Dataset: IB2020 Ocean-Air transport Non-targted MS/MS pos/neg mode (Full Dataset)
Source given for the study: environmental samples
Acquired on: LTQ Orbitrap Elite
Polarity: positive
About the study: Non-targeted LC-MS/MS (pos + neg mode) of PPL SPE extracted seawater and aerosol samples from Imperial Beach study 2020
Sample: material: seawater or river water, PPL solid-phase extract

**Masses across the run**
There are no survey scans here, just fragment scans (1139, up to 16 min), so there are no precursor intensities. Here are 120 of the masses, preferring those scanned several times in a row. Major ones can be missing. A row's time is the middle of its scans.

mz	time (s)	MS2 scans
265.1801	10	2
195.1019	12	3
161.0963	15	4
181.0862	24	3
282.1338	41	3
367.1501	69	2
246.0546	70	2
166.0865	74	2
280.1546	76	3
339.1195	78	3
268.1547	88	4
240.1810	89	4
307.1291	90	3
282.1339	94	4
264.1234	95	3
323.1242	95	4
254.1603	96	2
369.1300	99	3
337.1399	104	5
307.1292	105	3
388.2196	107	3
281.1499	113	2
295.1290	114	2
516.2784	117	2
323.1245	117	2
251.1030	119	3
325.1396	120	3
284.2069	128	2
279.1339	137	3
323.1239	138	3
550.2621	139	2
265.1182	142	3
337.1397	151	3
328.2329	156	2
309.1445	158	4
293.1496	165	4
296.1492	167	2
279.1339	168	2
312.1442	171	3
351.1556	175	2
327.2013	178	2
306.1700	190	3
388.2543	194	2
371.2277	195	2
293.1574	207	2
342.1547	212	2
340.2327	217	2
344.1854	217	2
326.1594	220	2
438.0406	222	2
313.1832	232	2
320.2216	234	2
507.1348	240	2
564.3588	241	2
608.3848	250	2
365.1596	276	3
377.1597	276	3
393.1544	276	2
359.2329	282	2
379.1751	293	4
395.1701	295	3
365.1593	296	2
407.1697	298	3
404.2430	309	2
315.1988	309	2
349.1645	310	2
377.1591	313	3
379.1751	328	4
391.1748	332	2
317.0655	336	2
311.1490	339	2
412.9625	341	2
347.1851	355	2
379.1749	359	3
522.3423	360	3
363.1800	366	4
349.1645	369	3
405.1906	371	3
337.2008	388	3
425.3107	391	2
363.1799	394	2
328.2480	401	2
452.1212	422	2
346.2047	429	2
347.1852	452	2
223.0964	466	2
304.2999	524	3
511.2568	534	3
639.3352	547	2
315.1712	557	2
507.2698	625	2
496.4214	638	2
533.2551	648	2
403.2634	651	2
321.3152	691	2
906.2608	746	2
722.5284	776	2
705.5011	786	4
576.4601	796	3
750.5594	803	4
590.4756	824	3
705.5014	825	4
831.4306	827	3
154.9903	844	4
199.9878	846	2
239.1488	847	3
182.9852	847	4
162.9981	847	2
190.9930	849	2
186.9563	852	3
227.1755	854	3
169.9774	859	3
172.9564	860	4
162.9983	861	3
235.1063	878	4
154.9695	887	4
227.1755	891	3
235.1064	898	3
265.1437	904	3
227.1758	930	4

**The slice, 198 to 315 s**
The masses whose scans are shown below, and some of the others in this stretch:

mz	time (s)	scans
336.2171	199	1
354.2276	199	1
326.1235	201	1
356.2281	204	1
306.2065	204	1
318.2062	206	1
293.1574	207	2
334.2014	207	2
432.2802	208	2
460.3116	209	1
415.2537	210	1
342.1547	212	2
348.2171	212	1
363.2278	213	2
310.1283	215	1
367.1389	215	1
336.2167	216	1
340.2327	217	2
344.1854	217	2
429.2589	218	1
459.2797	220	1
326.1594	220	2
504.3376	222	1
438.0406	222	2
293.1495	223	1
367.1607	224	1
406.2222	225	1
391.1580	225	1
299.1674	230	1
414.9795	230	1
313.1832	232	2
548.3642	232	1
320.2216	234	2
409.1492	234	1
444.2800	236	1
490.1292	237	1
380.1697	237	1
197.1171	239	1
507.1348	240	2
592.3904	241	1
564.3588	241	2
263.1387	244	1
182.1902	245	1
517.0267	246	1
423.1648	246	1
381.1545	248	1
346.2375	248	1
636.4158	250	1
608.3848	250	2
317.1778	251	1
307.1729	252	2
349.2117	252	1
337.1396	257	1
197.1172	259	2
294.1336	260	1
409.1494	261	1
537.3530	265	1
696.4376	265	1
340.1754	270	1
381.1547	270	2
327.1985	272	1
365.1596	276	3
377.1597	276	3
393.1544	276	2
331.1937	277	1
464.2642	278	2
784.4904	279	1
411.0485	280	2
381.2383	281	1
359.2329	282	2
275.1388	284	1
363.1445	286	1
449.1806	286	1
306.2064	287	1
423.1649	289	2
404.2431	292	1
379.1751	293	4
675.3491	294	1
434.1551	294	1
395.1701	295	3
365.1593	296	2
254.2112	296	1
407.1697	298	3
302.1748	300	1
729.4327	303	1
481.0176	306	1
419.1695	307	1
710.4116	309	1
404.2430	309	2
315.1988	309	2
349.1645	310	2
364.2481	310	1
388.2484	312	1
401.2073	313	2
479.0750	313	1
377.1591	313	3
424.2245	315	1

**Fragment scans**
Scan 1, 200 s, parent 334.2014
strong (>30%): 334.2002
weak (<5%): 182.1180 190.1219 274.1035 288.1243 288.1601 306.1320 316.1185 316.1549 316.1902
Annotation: Fragments: 316.1902 C19H26NO3+, 190.1219 C12H16NO+. Best ion formula, uncertain: C19H28NO4+.

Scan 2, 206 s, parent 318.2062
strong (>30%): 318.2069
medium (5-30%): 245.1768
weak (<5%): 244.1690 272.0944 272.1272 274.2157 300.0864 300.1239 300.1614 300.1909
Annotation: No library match. Formula candidates: C19H28NO3+, score 0.65. The first would be C19H27NO3 as [M+H]+. Assuming C19H28NO3+: assigned product ions: 274.2157 C18H28NO+, 244.1690 C16H22NO+. Mass differences fit CO2 to 274.2157.

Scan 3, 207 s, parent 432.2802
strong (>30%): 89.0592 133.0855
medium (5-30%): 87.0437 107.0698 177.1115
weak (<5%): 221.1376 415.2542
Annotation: Fragment formulas: 133.0855 C6H13O3+, 89.0592 C4H9O2+. Likely Nonaethylene glycol, OCCOCCOCCOCCOCCOCCOCCOCCOCCO (C18H38O10, [M+NH4]+). Estimated probability 0.88. Class: Organooxygen compounds.
Chance of each structure for C18H38O10 [M+NH4]+: Nonaethylene glycol, OCCOCCOCCOCCOCCOCCOCCOCCOCCO, p=0.88 | none of these, p=0.12

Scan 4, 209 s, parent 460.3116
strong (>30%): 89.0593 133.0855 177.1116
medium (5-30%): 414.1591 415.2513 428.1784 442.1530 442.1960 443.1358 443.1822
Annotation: C20H46NO10+; most likely C20H42O10 as [M+NH4]+. No structure assigned. Estimated probability 0.91. Class: Organooxygen compounds.
Chance of each structure for C20H42O10 [M+NH4]+: OCCOCCOCCOCCOCCCCOCCOCCOCCOCCO, p=0.48 | PEG-10EO, CCOCCOCCOCCOCCOCCOCCOCCOCCOCCO, p=0.08 | none of these, p=0.44

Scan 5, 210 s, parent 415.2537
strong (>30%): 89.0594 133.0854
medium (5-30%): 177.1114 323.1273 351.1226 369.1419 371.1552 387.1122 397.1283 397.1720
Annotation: Appears at about the same time as scan 3, and the two masses fit one molecule, C18H38O10, as [M+NH4]+ there and [M+H]+ here. [M+H]+ of C18H38O10; best candidate, uncertain: Nonaethylene glycol, OCCOCCOCCOCCOCCOCCOCCOCCOCCO. Estimated probability 0.58. Class: Organooxygen compounds.
Chance of each structure for C18H38O10 [M+H]+: Nonaethylene glycol, OCCOCCOCCOCCOCCOCCOCCOCCOCCO, p=0.58 | none of these, p=0.42

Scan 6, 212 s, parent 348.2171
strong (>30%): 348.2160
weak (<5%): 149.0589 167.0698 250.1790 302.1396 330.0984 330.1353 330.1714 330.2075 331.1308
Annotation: Fragment formulas: 250.1790 C15H24NO2+, 167.0698 C9H11O3+, 149.0589 C9H9O2+. Best ion formula, uncertain: C20H30NO4+.

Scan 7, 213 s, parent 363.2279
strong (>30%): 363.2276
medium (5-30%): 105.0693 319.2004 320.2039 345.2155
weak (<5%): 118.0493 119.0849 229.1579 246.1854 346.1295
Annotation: Assigned product ions: 345.2155 C20H29N2O3+, 319.2004 C18H27N2O3+, 229.1579 C16H21O+, 105.0693 C8H9+. Best ion formula, uncertain: C20H31N2O4+. Estimated probability 0.58.

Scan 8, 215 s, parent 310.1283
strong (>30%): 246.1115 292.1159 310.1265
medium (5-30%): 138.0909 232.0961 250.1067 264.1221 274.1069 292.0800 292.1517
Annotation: Assigned product ions: 292.1159 C15H18NO5+, 264.1221 C14H18NO4+, 250.1067 C13H16NO4+, 246.1115 C14H16NO3+, 232.0961 C13H14NO3+, 138.0909 C8H12NO+. The ion is C15H20NO6+. Estimated probability 1.00.

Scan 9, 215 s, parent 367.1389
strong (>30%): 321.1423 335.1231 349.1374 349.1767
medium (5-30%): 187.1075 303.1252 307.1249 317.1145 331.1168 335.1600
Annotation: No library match. Formula: undetermined. Mass differences fit 2 H2O to 331.1168.

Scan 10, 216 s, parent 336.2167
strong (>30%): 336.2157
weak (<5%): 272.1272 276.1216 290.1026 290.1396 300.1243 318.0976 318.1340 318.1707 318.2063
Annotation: Probably not a sample metabolite as such: calcium adduct ion, CaC13H34N3O4+. Estimated probability 0.58.

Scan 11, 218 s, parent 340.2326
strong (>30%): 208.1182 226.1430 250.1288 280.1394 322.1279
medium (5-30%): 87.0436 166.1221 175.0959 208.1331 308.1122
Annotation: Best ion formula, uncertain: C15H34NO7+. A better scan would help confirm this.

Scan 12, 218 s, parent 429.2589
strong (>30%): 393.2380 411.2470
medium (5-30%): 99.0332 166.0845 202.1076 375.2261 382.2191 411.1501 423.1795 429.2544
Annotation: C21H37N2O7+; most likely C21H36N2O7 as [M+H]+. No structure assigned. A better scan would help confirm this. Estimated probability 0.86.

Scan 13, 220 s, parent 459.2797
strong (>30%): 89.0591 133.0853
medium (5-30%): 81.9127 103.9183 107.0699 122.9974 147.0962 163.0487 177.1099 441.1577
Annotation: Assigned product ions: 133.0853 C6H13O3+, 107.0699 C4H11O3+, 89.0591 C4H9O2+. Likely decaethylene glycol, OCCOCCOCCOCCOCCOCCOCCOCCOCCOCCO (C20H42O11, [M+H]+). Estimated probability 0.81. Class: Organooxygen compounds.
Chance of each structure for C20H42O11 [M+H]+: decaethylene glycol, OCCOCCOCCOCCOCCOCCOCCOCCOCCOCCO, p=0.81 | none of these, p=0.19

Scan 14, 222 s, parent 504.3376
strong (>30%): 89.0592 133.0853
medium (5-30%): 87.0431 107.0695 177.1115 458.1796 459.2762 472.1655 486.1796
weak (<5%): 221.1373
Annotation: Assigned ions: 221.1373 C10H21O5+, 177.1115 C8H17O4+, 133.0853 C6H13O3+, 107.0695 C4H11O3+, 89.0592 C4H9O2+, 87.0431 C4H7O2+. [M+NH4]+ of C22H46O11; best candidate, uncertain: CCOCCOCCOCCOCCOCCOCCOCCOCCOCCOCCO. Estimated probability 0.61. Class: Organooxygen compounds.
Chance of each structure for C22H46O11 [M+NH4]+: CCOCCOCCOCCOCCOCCOCCOCCOCCOCCOCCO, p=0.61 | OCCOCCOCCOCCOCCCCOCCOCCOCCOCCOCCO, p=0.03 | none of these, p=0.36

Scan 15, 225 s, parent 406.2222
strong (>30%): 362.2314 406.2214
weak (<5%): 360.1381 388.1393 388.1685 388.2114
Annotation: Best ion formula, uncertain: C22H32NO6+. Estimated probability 0.72.

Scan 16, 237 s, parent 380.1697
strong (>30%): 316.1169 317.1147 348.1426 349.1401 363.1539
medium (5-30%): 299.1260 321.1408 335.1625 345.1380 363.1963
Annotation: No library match. Formula: undetermined. Mass differences fit CH4O to 348.1426.

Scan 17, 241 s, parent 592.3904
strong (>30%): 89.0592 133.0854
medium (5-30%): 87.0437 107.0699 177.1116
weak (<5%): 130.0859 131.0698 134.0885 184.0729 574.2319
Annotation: Assigned ions: 177.1116 C8H17O4+, 133.0854 C6H13O3+, 131.0698 C6H11O3+, 107.0699 C4H11O3+, 89.0592 C4H9O2+, 87.0437 C4H7O2+. C26H58NO13+; most likely C26H54O13 as [M+NH4]+. No structure assigned. Estimated probability 0.75. Class: Organooxygen compounds.
Chance of each structure for C26H54O13 [M+NH4]+: CCOCCOCCOCCOCCOCCOCCOCCOCCOCCOCCOCCOCCO, p=0.43 | OCCOCCOCCOCCOCCOCCCCOCCOCCOCCOCCOCCOCCO, p=0.05 | none of these, p=0.52

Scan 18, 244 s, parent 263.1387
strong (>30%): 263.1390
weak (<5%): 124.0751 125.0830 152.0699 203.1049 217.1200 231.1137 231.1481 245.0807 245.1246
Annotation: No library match. Formula candidates: C14H19N2O3+, score 0.82. Assuming C14H19N2O3+: fragment formulas: 152.0699 C8H10NO2+, 124.0751 C7H10NO+.

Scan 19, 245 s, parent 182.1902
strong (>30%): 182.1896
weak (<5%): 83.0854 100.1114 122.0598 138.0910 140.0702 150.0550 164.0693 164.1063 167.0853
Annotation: Fragment formulas: 100.1114 C6H14N+, 83.0854 C6H11+. The ion is C12H24N+.

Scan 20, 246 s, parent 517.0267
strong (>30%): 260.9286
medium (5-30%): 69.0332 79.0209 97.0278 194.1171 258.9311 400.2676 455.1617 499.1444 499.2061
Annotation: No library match. Formula: undetermined. Fragments with one fitting formula: 97.0278 C5H5O2+, 69.0332 C4H5O+.

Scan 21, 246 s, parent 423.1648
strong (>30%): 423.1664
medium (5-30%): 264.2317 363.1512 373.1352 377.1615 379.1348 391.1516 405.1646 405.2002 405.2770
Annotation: The ion is C21H27O9+. A better scan would help confirm this.

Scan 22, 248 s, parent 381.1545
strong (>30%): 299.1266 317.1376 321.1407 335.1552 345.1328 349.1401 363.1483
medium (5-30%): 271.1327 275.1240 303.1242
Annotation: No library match. Formula: undetermined. Mass differences fit 2 H2O to 345.1328, CH2O2 + H2O to 317.1376.

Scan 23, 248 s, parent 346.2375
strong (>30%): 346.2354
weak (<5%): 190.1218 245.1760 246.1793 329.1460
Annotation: Best ion formula, uncertain: C21H32NO3+. Estimated probability 0.68.

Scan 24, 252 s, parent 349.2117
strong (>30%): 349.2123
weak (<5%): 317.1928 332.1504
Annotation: Best ion formula, uncertain: C19H29N2O4+. A better scan would help confirm this.

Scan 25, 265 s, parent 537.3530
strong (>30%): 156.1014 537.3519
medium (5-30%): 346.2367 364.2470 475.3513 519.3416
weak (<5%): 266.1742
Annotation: Fragments: 475.3513 C28H47N2O4+, 156.1014 C8H14NO2+. Best ion formula, uncertain: C29H49N2O7+. Estimated probability 0.85.

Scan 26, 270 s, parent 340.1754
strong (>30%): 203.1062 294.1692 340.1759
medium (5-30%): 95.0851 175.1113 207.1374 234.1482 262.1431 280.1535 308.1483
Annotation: C17H26NO6+; most likely C17H25NO6 as [M+H]+. No structure assigned. Estimated probability 0.97. Class: Carboxylic acids and derivatives.

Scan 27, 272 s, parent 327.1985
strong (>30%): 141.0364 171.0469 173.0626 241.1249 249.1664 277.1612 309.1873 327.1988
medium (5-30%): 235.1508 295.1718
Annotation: Peaks explained: 309.1873 C18H29O2S+, 141.0364 C7H9OS+. The ion is C18H31O3S+. Estimated probability 0.97.

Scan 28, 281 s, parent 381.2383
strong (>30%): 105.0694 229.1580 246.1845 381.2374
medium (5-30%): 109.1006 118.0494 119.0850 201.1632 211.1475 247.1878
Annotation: Fragments: 246.1845 C16H24NO+, 229.1580 C16H21O+, 201.1632 C15H21+, 119.0850 C9H11+, 109.1006 C8H13+, 105.0694 C8H9+. C20H33N2O5+ fits the precursor's mass; [M+H]+ of C20H32N2O5. Structure not assigned.

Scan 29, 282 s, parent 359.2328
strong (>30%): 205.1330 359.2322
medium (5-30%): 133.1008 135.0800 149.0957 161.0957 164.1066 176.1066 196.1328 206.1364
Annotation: Fragments: 205.1330 C12H17N2O+, 135.0800 C9H11O+. The ion is C21H31N2O3+. Estimated probability 0.93.

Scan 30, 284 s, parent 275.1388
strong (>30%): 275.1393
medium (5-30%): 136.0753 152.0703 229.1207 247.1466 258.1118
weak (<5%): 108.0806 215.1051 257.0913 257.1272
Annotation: Assigned product ions: 258.1118 C15H16NO3+, 257.1272 C15H17N2O2+, 215.1051 C14H15O2+, 152.0703 C8H10NO2+, 136.0753 C8H10NO+, 108.0806 C7H10N+. Best ion formula, uncertain: C15H19N2O3+. Estimated probability 0.63.

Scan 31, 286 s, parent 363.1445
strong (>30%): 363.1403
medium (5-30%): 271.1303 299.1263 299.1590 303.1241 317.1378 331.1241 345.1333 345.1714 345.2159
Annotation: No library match. Formula: undetermined. Mass differences fit H2O to 345.1333, CH2O2 to 317.1378, CH2O2 + H2O to 299.1263.

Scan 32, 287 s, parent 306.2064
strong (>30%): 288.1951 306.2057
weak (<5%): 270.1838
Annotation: C18H28NO3+; most likely C18H27NO3 as [M+H]+. No structure assigned. Estimated probability 0.89.
Chance of each structure for C18H27NO3 [M+H]+: Preubetain E, CN1C(CCCCCC(=O)O)CC(O)C1Cc1ccccc1, p=0.10 | CCCCCC(O)C=CCNC(Cc1ccccc1)C(=O)O, p=0.03 | CC(CCC(=O)O)C1CCC2C3CCC(=O)NC3=CCC12C, p=0.03 | none of these, p=0.84

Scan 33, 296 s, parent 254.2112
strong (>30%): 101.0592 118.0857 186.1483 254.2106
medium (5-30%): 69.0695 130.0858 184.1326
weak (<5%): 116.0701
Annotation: Assigned product ions: 186.1483 C10H20NO2+, 118.0857 C5H12NO2+, 101.0592 C5H9O2+, 69.0695 C5H9+. The ion is C15H28NO2+. Estimated probability 1.00.

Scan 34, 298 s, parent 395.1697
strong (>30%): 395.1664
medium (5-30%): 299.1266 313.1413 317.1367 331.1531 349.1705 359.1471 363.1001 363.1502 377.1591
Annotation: C20H27O8+; most likely C20H26O8 as [M+H]+. No structure assigned. Estimated probability 0.89.

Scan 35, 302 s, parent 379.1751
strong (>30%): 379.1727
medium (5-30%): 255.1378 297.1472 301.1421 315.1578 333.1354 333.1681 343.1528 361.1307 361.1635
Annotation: Fragments: 361.1635 C20H25O6+, 315.1578 C19H23O4+. C20H27O7+; most likely C20H26O7 as [M+H]+. No structure assigned. Estimated probability 0.97.

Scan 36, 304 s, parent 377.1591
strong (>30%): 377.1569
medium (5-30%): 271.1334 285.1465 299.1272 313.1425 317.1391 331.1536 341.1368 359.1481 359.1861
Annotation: Assigned ions: 359.1481 C20H23O6+, 331.1536 C19H23O5+. C20H25O7+; most likely C20H24O7 as [M+H]+. No structure assigned. Estimated probability 0.79.

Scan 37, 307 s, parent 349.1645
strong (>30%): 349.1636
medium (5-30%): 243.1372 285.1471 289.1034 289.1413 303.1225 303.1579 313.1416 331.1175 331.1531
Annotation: Assigned product ions: 331.1531 C19H23O5+, 313.1416 C19H21O4+, 303.1579 C18H23O4+, 285.1471 C18H21O3+. The ion is C19H25O6+. Estimated probability 1.00.

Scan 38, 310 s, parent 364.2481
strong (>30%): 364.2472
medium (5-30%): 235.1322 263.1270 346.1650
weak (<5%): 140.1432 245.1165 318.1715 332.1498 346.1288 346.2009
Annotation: Fragment formulas: 263.1270 C15H19O4+, 235.1322 C14H19O3+, 140.1432 C9H18N+. Best ion formula, uncertain: C21H34NO4+. Estimated probability 0.77.

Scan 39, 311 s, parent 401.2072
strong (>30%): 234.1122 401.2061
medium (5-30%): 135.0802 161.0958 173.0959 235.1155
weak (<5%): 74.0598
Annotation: Fragment formulas: 234.1122 C13H16NO3+, 173.0959 C12H13O+, 161.0958 C11H13O+, 135.0802 C9H11O+. C22H29N2O5+; most likely C22H28N2O5 as [M+H]+. No structure assigned. Estimated probability 0.86.
Chance of each structure for C22H28N2O5 [M+H]+: CC(Cc1ccc(OCC2CNC(=O)O2)cc1)NCC(O)COc1ccccc1 (in silico), p=0.20 | none of these, p=0.80

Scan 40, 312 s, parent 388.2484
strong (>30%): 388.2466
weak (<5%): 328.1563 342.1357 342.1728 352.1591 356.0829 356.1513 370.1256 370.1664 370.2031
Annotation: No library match. Formula: undetermined.

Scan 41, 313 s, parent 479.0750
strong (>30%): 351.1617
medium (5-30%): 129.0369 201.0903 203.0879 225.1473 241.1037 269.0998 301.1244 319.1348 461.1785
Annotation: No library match. Formula: undetermined.

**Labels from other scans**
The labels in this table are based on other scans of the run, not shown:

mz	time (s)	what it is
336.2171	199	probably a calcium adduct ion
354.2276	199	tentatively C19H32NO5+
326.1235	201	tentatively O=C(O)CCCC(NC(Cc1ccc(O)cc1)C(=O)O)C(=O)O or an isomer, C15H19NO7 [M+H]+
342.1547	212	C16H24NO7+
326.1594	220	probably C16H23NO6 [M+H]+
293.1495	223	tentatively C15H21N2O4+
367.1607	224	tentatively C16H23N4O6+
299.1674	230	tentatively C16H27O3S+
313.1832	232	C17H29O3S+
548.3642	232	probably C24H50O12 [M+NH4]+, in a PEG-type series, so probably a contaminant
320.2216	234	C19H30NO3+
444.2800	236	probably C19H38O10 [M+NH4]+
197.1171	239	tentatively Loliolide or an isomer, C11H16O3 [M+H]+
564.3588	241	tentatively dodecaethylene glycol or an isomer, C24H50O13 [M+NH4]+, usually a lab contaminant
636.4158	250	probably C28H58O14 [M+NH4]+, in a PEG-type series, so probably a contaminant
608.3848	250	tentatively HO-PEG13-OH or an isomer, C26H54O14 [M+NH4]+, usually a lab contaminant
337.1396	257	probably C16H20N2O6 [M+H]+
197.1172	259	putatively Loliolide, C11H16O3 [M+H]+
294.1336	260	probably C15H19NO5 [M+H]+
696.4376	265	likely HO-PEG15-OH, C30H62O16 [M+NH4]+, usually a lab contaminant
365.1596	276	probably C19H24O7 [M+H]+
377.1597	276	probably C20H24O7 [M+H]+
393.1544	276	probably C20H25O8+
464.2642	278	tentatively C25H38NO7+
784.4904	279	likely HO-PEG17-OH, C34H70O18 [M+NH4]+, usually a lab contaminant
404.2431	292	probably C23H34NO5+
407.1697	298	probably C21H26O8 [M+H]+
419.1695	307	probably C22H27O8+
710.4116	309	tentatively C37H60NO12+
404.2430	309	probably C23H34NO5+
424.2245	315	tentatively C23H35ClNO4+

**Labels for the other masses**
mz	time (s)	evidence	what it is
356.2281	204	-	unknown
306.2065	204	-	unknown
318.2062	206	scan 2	unknown
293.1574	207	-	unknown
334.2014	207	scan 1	tentatively C19H28NO4+
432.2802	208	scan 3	likely Nonaethylene glycol, C18H38O10 [M+NH4]+, usually a lab contaminant
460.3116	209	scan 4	probably C20H42O10 [M+NH4]+, in a PEG-type series, so probably a contaminant
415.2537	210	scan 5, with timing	probably [M+H]+ of the molecule that gives 432.2802 (likely Nonaethylene glycol), usually a lab contaminant
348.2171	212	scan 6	tentatively C20H30NO4+
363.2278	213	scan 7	tentatively C20H31N2O4+
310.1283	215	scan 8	C15H20NO6+
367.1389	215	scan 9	unknown
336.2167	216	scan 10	probably a calcium adduct ion
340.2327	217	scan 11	tentatively C15H34NO7+
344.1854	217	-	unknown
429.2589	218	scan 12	probably C21H36N2O7 [M+H]+
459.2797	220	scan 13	likely decaethylene glycol, C20H42O11 [M+H]+, usually a lab contaminant
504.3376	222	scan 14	tentatively CCOCCOCCOCCOCCOCCOCCOCCOCCOCCOCCO, C22H46O11 [M+NH4]+, usually a lab contaminant
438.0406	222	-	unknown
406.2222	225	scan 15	tentatively C22H32NO6+
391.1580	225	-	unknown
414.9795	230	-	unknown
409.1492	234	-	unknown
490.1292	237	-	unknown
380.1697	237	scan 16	unknown
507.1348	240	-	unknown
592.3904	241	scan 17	probably C26H54O13 [M+NH4]+, in a PEG-type series, so probably a contaminant
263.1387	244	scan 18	unknown
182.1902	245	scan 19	probably C12H24N+
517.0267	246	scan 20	unknown
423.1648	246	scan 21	probably C21H27O9+
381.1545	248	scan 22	unknown
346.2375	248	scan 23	tentatively C21H32NO3+
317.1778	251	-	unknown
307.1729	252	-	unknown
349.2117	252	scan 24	tentatively C19H29N2O4+
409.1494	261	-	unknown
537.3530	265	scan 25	tentatively C29H49N2O7+
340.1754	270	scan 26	probably C17H25NO6 [M+H]+
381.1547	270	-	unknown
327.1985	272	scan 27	C18H31O3S+
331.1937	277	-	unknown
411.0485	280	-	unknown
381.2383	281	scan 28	probably C20H32N2O5 [M+H]+
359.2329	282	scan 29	C21H31N2O3+
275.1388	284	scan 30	tentatively C15H19N2O3+
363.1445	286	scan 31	unknown
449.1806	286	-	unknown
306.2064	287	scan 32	probably C18H27NO3 [M+H]+
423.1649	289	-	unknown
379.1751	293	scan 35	probably C20H26O7 [M+H]+
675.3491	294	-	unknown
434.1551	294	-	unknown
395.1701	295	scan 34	probably C20H26O8 [M+H]+
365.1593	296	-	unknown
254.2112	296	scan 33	C15H28NO2+
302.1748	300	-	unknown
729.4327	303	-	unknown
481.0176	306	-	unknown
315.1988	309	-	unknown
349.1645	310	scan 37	C19H25O6+
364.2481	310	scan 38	tentatively C21H34NO4+
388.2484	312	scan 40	unknown
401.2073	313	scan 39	probably C22H28N2O5 [M+H]+
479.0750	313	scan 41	unknown
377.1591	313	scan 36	probably C20H24O7 [M+H]+

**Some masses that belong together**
- At 208 s, 2 masses probably come from one molecule, likely Nonaethylene glycol (C18H38O10), usually a lab contaminant: 432.2802 [M+NH4]+ and 415.2537 [M+H]+.